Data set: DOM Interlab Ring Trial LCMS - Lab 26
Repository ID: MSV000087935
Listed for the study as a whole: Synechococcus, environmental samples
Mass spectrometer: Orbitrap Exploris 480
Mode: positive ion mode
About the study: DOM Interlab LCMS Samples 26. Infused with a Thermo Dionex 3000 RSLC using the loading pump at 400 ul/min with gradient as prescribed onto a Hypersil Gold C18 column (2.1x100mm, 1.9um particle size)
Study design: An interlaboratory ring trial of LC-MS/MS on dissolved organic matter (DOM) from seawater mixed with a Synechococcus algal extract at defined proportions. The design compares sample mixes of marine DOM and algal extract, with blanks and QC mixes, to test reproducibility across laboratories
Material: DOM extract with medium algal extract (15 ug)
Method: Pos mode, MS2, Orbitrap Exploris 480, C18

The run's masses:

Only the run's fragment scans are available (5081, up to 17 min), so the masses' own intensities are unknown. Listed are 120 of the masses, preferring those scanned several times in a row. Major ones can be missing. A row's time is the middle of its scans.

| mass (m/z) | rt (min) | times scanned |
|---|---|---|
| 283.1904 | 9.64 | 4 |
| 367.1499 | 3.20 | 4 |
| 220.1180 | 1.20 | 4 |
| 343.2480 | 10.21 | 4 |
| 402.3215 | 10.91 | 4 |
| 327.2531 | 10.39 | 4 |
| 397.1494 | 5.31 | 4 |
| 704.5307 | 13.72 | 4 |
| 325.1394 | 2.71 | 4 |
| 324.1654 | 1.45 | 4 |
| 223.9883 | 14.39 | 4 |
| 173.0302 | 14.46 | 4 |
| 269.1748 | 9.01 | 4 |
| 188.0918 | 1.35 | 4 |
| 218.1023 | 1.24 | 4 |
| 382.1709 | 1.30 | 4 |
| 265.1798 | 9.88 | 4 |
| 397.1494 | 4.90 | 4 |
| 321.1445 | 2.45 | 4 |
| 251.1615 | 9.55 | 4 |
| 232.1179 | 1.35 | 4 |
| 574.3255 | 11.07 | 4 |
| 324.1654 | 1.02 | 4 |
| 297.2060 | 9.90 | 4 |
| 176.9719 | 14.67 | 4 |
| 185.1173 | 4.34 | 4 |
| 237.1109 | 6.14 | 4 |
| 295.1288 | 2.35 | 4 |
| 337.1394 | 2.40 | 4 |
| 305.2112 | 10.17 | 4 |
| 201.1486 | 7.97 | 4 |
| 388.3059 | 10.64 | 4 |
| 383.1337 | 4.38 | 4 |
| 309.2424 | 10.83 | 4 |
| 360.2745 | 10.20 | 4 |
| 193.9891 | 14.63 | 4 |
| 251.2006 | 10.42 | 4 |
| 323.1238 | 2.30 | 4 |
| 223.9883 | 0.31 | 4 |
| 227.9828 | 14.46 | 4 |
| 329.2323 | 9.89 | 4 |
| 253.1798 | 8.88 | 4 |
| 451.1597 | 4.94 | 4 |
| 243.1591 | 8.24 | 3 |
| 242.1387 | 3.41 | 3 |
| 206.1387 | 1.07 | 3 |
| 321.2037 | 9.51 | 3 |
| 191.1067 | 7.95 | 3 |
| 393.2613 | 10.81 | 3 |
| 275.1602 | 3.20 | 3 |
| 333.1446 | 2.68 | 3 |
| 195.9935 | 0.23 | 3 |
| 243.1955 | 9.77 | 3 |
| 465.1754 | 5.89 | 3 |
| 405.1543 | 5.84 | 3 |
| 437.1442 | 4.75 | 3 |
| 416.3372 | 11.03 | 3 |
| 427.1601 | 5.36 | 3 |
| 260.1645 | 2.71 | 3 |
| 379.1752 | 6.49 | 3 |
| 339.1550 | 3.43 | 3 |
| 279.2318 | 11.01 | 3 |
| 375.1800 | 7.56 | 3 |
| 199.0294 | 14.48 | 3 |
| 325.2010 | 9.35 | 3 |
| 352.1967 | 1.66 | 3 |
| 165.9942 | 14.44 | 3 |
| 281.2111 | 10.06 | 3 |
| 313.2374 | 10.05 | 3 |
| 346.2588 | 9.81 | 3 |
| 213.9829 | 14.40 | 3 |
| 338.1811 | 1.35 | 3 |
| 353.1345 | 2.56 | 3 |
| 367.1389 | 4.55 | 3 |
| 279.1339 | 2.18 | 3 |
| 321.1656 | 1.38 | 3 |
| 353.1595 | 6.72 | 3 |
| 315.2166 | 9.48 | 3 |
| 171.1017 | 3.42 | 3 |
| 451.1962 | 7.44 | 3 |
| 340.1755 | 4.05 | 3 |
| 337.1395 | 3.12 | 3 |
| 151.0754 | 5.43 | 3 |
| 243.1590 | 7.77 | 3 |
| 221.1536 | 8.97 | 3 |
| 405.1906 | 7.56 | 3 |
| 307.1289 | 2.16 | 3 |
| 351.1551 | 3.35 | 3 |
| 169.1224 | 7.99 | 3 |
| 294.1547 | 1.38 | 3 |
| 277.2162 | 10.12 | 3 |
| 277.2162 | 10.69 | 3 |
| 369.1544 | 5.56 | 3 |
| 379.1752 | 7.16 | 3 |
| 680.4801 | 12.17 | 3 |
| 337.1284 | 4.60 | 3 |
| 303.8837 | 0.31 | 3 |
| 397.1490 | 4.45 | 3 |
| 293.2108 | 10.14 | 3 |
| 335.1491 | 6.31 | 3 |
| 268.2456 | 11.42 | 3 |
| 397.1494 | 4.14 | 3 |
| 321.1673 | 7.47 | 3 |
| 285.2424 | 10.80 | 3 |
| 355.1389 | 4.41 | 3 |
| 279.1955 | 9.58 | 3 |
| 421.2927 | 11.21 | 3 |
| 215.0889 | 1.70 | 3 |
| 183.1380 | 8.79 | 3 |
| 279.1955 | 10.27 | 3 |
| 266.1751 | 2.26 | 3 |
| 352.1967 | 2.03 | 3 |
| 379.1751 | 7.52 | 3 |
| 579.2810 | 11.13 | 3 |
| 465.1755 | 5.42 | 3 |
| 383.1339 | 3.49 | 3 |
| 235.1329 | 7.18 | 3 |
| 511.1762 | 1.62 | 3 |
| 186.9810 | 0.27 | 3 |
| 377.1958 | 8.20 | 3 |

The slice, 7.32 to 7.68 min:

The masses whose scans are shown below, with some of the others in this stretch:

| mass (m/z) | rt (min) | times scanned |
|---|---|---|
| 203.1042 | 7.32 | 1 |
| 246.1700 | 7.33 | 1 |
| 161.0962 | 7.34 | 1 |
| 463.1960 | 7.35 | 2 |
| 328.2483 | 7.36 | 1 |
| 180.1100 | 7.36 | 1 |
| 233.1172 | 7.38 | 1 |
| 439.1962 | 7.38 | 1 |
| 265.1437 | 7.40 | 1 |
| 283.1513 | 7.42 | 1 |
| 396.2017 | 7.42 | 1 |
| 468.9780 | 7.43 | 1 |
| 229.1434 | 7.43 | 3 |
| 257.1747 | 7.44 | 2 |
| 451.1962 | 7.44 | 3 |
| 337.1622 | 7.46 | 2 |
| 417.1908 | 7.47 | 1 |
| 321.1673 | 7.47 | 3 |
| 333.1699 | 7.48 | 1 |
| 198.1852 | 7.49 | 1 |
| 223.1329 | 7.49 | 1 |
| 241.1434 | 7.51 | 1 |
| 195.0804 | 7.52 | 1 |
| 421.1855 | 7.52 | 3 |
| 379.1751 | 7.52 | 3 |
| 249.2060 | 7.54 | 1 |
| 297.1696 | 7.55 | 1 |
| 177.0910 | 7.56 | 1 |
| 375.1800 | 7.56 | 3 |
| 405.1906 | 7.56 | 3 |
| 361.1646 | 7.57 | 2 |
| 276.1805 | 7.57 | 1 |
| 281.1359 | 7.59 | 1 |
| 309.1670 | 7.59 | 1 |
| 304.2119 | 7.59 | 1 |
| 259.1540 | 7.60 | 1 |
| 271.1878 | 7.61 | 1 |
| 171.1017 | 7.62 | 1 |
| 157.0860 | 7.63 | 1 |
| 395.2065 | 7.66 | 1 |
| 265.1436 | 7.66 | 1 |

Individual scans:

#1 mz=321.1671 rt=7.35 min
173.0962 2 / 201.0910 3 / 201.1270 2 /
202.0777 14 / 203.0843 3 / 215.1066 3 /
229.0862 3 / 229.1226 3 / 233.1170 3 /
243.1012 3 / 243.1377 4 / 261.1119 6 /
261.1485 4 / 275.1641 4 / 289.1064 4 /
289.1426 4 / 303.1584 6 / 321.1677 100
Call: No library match. Formula: undetermined.

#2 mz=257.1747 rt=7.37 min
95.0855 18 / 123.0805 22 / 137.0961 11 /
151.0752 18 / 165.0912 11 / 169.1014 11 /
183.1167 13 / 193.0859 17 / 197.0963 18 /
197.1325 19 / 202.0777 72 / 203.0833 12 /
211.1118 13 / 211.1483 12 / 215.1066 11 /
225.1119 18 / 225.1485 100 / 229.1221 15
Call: The ion is C14H25O4+. Another ion of the same compound would help confirm this.

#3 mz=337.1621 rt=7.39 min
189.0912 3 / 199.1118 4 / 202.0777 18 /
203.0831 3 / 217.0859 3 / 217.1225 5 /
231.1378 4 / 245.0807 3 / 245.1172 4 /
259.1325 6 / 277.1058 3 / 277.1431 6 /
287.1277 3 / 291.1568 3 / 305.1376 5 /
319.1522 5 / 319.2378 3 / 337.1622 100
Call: Tentative composition C16H26NaO6+. Another ion of the same compound would help confirm this. (p = 0.82).
Fragment ions:
  337.1622 precursor
  319.1522 C16H24NaO5+
  291.1568 C15H24NaO4+
  277.1431 C16H21O4+
  259.1325 C16H19O3+
  245.1172 C15H17O3+
  231.1378 C15H19O2+
  217.1225 C14H17O2+
  217.0859 C13H13O3+
  199.1118 C14H15O+

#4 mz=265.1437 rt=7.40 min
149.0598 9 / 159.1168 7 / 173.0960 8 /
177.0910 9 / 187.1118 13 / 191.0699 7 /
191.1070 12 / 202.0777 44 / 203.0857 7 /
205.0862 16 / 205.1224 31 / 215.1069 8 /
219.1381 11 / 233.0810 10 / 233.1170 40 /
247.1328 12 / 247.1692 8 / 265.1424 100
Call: The ion is C15H21O4+. (p = 1.00).
Fragment ions:
  265.1424 precursor
  247.1328 C15H19O3+
  233.1170 C14H17O3+
  219.1381 C14H19O2+
  215.1069 C14H15O2+
  205.1224 C13H17O2+
  205.0862 C12H13O3+
  191.1070 C12H15O2+
  191.0699 C11H11O3+
  187.1118 C13H15O+
  177.0910 C11H13O2+
  173.0960 C12H13O+
  159.1168 C12H15+
  149.0598 C9H9O2+

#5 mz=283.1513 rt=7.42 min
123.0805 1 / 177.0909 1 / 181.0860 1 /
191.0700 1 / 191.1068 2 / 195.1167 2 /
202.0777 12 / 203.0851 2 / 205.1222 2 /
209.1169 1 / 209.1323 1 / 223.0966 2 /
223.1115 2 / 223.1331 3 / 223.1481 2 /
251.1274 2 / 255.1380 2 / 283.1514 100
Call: Likely calcium adduct ion: CaC13H27N2S+. (p = 0.53)

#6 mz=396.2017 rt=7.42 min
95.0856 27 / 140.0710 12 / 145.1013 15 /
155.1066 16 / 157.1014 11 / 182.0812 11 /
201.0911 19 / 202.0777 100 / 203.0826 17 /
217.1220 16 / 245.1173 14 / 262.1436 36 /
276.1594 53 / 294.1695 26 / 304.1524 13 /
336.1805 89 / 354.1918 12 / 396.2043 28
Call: The ion is C20H30NO7+. (p = 1.00).
Fragment ions:
  396.2043 precursor
  354.1918 C18H28NO6+
  336.1805 C18H26NO5+
  294.1695 C16H24NO4+
  276.1594 C16H22NO3+
  262.1436 C15H20NO3+
  245.1173 C15H17O3+
  217.1220 C14H17O2+
  201.0911 C13H13O2+
  182.0812 C9H12NO3+
  157.1014 C12H13+
  155.1066 C9H15O2+
  145.1013 C11H13+
  140.0710 C7H10NO2+
  95.0856 C7H11+

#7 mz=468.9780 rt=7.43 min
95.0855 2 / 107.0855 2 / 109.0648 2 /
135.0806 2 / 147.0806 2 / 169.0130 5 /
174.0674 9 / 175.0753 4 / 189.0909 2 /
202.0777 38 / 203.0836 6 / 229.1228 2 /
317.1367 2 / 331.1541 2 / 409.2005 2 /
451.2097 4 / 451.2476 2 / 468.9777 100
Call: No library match. Formula: undetermined. Small ions: 135.0806 C9H11O+, 109.0648 C7H9O+, 107.0855 C8H11+, 95.0855 C7H11+.

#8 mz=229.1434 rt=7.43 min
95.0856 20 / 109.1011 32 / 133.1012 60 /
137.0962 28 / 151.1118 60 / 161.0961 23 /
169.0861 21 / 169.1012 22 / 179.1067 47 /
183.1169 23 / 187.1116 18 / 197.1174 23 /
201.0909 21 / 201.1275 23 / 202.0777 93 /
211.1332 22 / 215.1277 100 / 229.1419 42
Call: Ion C12H21O4+, likely [M+H]+ of C12H20O4; structure open. (p = 0.93).
Fragment ions:
  229.1419 precursor
  215.1277 C11H19O4+
  211.1332 C12H19O3+
  197.1174 C11H17O3+
  179.1067 C11H15O2+
  169.0861 C9H13O3+
  161.0961 C11H13O+
  151.1118 C10H15O+
  137.0962 C9H13O+
  133.1012 C10H13+
  109.1011 C8H13+
  95.0856 C7H11+

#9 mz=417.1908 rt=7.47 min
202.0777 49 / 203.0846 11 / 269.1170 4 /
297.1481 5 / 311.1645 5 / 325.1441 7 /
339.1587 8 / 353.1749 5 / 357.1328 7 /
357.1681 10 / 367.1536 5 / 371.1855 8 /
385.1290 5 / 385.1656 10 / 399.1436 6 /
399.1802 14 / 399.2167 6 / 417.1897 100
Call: The ion is C23H29O7+. (p = 0.96).
Fragment ions:
  417.1897 precursor
  399.1802 C23H27O6+
  385.1656 C22H25O6+
  371.1855 C22H27O5+
  367.1536 C22H23O5+
  357.1328 C20H21O6+
  353.1749 C22H25O4+
  339.1587 C21H23O4+
  325.1441 C20H21O4+
  311.1645 C20H23O3+
  297.1481 C19H21O3+
  269.1170 C17H17O3+

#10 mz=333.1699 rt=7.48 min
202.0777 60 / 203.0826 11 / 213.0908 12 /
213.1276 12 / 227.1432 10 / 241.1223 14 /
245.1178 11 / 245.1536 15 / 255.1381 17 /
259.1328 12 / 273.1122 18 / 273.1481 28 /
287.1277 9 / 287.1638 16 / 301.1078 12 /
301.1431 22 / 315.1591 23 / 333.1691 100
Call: The ion is C19H25O5+. (p = 0.99).
Fragment ions:
  333.1691 precursor
  315.1591 C19H23O4+
  301.1431 C18H21O4+
  287.1638 C18H23O3+
  287.1277 C17H19O4+
  273.1481 C17H21O3+
  273.1122 C16H17O4+
  259.1328 C16H19O3+
  255.1381 C17H19O2+
  245.1536 C16H21O2+
  245.1178 C15H17O3+
  241.1223 C16H17O2+
  227.1432 C16H19O+
  213.1276 C15H17O+
  213.0908 C14H13O2+

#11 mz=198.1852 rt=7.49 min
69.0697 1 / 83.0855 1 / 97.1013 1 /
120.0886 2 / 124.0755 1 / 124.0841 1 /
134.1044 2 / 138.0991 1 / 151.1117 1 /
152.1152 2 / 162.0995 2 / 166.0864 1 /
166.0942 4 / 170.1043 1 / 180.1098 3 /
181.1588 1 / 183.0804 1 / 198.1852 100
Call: Tentative composition C12H24NO+.

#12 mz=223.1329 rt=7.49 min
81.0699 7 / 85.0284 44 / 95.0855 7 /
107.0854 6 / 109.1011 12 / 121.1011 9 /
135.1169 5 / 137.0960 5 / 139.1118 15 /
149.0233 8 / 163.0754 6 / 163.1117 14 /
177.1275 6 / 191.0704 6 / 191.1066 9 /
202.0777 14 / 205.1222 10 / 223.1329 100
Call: The ion is C13H19O3+. (p = 1.00).
Fragment ions:
  223.1329 precursor
  205.1222 C13H17O2+
  191.1066 C12H15O2+
  177.1275 C12H17O+
  163.1117 C11H15O+
  163.0754 C10H11O2+
  139.1118 C9H15O+
  137.0960 C9H13O+
  135.1169 C10H15+
  121.1011 C9H13+
  109.1011 C8H13+
  107.0854 C8H11+
  95.0855 C7H11+
  85.0284 C4H5O2+
  81.0699 C6H9+

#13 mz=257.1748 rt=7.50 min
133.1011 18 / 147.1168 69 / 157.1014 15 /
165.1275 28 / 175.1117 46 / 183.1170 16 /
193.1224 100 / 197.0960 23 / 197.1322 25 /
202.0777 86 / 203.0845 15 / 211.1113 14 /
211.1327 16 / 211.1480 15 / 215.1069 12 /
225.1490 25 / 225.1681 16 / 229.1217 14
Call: Ion C14H25O4+, likely [M+H]+ of C14H24O4; structure open. (p = 0.79).
Fragment ions:
  225.1490 C13H21O3+
  211.1327 C12H19O3+
  193.1224 C12H17O2+
  175.1117 C12H15O+
  165.1275 C11H17O+
  157.1014 C12H13+
  147.1168 C11H15+
  133.1011 C10H13+

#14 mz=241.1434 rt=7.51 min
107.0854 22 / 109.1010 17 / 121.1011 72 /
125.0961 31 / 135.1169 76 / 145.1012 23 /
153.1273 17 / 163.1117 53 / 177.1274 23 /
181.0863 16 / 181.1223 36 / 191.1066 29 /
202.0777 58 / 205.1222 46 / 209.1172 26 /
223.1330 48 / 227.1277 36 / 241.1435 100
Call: Ion C13H21O4+, likely [M+H]+ of C13H20O4; structure open. (p = 0.92).
Fragment ions:
  241.1435 precursor
  227.1277 C12H19O4+
  223.1330 C13H19O3+
  209.1172 C12H17O3+
  205.1222 C13H17O2+
  191.1066 C12H15O2+
  181.1223 C11H17O2+
  181.0863 C10H13O3+
  177.1274 C12H17O+
  163.1117 C11H15O+
  153.1273 C10H17O+
  145.1012 C11H13+
  135.1169 C10H15+
  125.0961 C8H13O+
  121.1011 C9H13+
  109.1010 C8H13+
  107.0854 C8H11+

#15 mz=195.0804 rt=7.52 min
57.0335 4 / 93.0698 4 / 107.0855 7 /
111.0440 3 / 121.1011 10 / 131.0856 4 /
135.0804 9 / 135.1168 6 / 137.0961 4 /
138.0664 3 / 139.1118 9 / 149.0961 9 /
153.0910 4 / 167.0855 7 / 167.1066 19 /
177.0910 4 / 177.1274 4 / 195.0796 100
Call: Tentative composition C14H11O+.

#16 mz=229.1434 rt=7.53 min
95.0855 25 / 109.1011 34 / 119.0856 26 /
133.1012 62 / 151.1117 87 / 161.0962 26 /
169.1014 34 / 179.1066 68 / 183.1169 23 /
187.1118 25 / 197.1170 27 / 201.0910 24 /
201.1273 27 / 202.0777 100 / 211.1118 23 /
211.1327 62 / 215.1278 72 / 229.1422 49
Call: Ion C12H21O4+, likely [M+H]+ of C12H20O4; structure open. (p = 0.93).
Fragment ions:
  229.1422 precursor
  215.1278 C11H19O4+
  211.1327 C12H19O3+
  197.1170 C11H17O3+
  179.1066 C11H15O2+
  161.0962 C11H13O+
  151.1117 C10H15O+
  133.1012 C10H13+
  119.0856 C9H11+
  109.1011 C8H13+
  95.0855 C7H11+

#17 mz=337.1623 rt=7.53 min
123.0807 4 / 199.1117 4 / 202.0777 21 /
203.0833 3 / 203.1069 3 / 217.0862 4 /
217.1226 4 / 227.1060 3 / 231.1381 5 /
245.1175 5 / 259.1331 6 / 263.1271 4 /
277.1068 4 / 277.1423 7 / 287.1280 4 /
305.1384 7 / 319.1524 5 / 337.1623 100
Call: Tentative composition C16H26NaO6+. Another ion of the same compound would help confirm this. (p = 0.83).
Fragment ions:
  337.1623 precursor
  319.1524 C16H24NaO5+
  263.1271 C15H19O4+
  259.1331 C16H19O3+
  245.1175 C15H17O3+
  231.1381 C15H19O2+
  227.1060 C15H15O2+
  217.1226 C14H17O2+
  217.0862 C13H13O3+
  203.1069 C13H15O2+
  199.1117 C14H15O+
  123.0807 C8H11O+

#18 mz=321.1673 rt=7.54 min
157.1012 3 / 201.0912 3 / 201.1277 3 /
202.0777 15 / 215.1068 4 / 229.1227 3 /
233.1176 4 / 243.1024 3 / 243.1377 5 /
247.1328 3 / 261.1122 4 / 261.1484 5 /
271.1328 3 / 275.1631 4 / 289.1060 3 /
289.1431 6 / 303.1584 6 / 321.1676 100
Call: The ion is C16H26NaO5+. Another ion of the same compound would help confirm this. (p = 0.94).
Fragment ions:
  321.1676 precursor
  261.1484 C16H21O3+
  247.1328 C15H19O3+
  243.1377 C16H19O2+
  233.1176 C14H17O3+
  229.1227 C15H17O2+
  215.1068 C14H15O2+
  201.1277 C14H17O+
  201.0912 C13H13O2+
  157.1012 C12H13+

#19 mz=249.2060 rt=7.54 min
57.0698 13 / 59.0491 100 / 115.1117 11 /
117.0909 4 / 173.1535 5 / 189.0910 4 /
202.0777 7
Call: Ion C13H29O4+, likely [M+H]+ of C13H28O4; structure open. (p = 0.97).
Fragment ions:
  173.1535 C10H21O2+
  117.0909 C6H13O2+
  115.1117 C7H15O+
  59.0491 C3H7O+
  57.0698 C4H9+
Ranked candidates for C13H28O4 [M+H]+:
  Tri(propylene glycol) butyl ether, CCCCOCC(C)OCC(C)OCC(C)O 0.11
  2-[2-(2-butoxypropoxy)propoxy]propan-1-ol, CCCCOC(C)COC(C)COC(C)CO 0.04
  3-[3-(3-butoxypropoxy)propoxy]propan-1-ol, CCCCOCCCOCCCOCCCO 0.03
  something else 0.82

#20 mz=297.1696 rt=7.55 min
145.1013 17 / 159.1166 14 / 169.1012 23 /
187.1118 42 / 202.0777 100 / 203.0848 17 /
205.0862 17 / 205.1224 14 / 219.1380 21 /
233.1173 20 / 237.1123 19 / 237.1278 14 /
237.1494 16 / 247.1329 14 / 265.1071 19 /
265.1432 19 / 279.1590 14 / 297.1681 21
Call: Tentative composition C16H25O5+. (p = 0.83).
Fragment ions:
  297.1681 precursor
  279.1590 C16H23O4+
  265.1432 C15H21O4+
  247.1329 C15H19O3+
  237.1494 C14H21O3+
  237.1123 C13H17O4+
  233.1173 C14H17O3+
  219.1380 C14H19O2+
  205.1224 C13H17O2+
  187.1118 C13H15O+
  169.1012 C13H13+
  159.1166 C12H15+
  145.1013 C11H13+

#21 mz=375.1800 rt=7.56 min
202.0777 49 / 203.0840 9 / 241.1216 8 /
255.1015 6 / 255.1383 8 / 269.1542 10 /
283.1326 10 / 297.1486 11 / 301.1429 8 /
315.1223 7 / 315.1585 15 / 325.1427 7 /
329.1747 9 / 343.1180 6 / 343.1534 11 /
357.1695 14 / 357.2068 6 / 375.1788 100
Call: The ion is C21H27O6+. (p = 0.99).
Fragment ions:
  375.1788 precursor
  357.1695 C21H25O5+
  343.1534 C20H23O5+
  329.1747 C20H25O4+
  325.1427 C20H21O4+
  315.1585 C19H23O4+
  315.1223 C18H19O5+
  301.1429 C18H21O4+
  297.1486 C19H21O3+
  283.1326 C18H19O3+
  269.1542 C18H21O2+
  255.1383 C17H19O2+
  255.1015 C16H15O3+
  241.1216 C16H17O2+

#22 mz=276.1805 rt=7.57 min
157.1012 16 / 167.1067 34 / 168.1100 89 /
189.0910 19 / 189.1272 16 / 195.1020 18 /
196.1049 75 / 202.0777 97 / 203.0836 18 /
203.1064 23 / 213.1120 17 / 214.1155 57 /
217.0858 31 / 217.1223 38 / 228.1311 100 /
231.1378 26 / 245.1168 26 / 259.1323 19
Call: Ion C13H26NO5+, likely [M+NH4]+ of C13H22O5; structure open. Much of the strong signal is not assigned to this ion.

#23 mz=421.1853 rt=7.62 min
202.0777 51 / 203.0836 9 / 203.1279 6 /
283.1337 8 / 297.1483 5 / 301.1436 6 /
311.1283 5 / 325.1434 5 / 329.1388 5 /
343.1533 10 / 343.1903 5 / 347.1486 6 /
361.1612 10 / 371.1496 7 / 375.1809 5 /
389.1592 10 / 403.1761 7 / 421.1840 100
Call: Ion C22H29O8+, likely [M+H]+ of C22H28O8; structure open. (p = 0.85).
Fragment ions:
  421.1840 precursor
  403.1761 C22H27O7+
  389.1592 C21H25O7+
  375.1809 C21H27O6+
  371.1496 C21H23O6+
  347.1486 C19H23O6+
  343.1903 C21H27O4+
  343.1533 C20H23O5+
  329.1388 C19H21O5+
  325.1434 C20H21O4+
  311.1283 C19H19O4+
  301.1436 C18H21O4+
  297.1483 C19H21O3+
  283.1337 C18H19O3+
  203.1279 C10H19O4+

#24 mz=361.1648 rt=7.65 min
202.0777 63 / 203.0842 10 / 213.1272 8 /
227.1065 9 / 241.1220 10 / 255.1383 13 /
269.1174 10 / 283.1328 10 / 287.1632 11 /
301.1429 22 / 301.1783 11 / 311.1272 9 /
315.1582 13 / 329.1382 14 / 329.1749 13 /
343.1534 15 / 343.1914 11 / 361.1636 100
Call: Ion C20H25O6+, likely [M+H]+ of C20H24O6; structure open. (p = 0.85).
Fragment ions:
  361.1636 precursor
  343.1534 C20H23O5+
  329.1382 C19H21O5+
  315.1582 C19H23O4+
  311.1272 C19H19O4+
  301.1429 C18H21O4+
  287.1632 C18H23O3+
  283.1328 C18H19O3+
  269.1174 C17H17O3+
  255.1383 C17H19O2+
  241.1220 C16H17O2+
  227.1065 C15H15O2+
  213.1272 C15H17O+

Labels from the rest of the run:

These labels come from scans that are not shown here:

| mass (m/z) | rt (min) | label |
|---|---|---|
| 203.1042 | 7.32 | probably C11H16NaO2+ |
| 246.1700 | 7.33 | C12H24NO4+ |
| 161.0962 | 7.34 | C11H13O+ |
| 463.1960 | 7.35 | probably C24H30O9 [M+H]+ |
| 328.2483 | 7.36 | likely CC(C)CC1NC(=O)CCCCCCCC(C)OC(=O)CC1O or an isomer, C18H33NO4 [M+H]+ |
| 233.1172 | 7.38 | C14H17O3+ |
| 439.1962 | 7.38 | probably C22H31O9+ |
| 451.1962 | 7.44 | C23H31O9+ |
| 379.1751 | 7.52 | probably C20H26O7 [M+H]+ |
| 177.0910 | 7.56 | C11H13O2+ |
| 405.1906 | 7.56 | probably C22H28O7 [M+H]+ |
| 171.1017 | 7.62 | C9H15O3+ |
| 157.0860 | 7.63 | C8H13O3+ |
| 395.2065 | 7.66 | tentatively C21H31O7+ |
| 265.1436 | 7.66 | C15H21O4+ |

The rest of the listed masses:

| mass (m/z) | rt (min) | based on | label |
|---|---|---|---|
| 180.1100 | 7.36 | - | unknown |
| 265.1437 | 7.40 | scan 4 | C15H21O4+ |
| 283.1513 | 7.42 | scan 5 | probably a calcium adduct ion |
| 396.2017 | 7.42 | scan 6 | C20H30NO7+ |
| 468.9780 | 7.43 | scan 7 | unknown |
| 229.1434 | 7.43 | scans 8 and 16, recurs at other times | probably C12H20O4 [M+H]+ (perhaps background, or a peak's tail) |
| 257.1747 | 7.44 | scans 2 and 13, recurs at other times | probably C14H24O4 [M+H]+ (perhaps background, or a peak's tail) |
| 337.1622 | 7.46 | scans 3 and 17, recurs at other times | tentatively C16H26NaO6+ (perhaps background, or a peak's tail) |
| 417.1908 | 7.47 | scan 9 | C23H29O7+ |
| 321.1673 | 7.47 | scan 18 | probably C16H26NaO5+ |
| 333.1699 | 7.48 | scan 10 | C19H25O5+ |
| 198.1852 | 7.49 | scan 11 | tentatively C12H24NO+ |
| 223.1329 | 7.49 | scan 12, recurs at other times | C13H19O3+ (perhaps background, or a peak's tail) |
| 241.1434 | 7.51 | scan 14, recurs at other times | probably C13H20O4 [M+H]+ (perhaps background, or a peak's tail) |
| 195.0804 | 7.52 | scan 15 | tentatively C14H11O+ |
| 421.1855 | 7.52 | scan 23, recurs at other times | probably C22H28O8 [M+H]+ (perhaps background, or a peak's tail) |
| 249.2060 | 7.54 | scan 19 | probably C13H28O4 [M+H]+ |
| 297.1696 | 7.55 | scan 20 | tentatively C16H25O5+ |
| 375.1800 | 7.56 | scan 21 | C21H27O6+ |
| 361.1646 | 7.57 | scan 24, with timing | probably [M+H-H2O]+ of the molecule that gives 379.1751 (C20H26O7) |
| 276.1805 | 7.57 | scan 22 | probably C13H22O5 [M+NH4]+ (the spectrum may be mixed) |
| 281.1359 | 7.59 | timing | probably [M+Na]+ of the molecule that gives 276.1805 (C13H22O5) |
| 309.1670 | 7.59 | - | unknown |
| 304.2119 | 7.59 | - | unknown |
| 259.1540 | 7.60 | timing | probably [M+H]+ of the molecule that gives 276.1805 (C13H22O5) |
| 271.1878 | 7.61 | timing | probably [M+Na]+ of the molecule that gives 249.2060 (C13H28O4) |

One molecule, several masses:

- At 7.52 min, 2 masses probably come from one molecule, C20H26O7: 379.1751 [M+H]+ and 361.1646 [M+H-H2O]+.
- At 7.54 min, 2 masses probably come from one molecule, C13H28O4: 249.2060 [M+H]+ and 271.1878 [M+Na]+.
- At 7.57 min, 3 masses probably come from one molecule, C13H22O5: 276.1805 [M+NH4]+, 259.1540 [M+H]+ and 281.1359 [M+Na]+.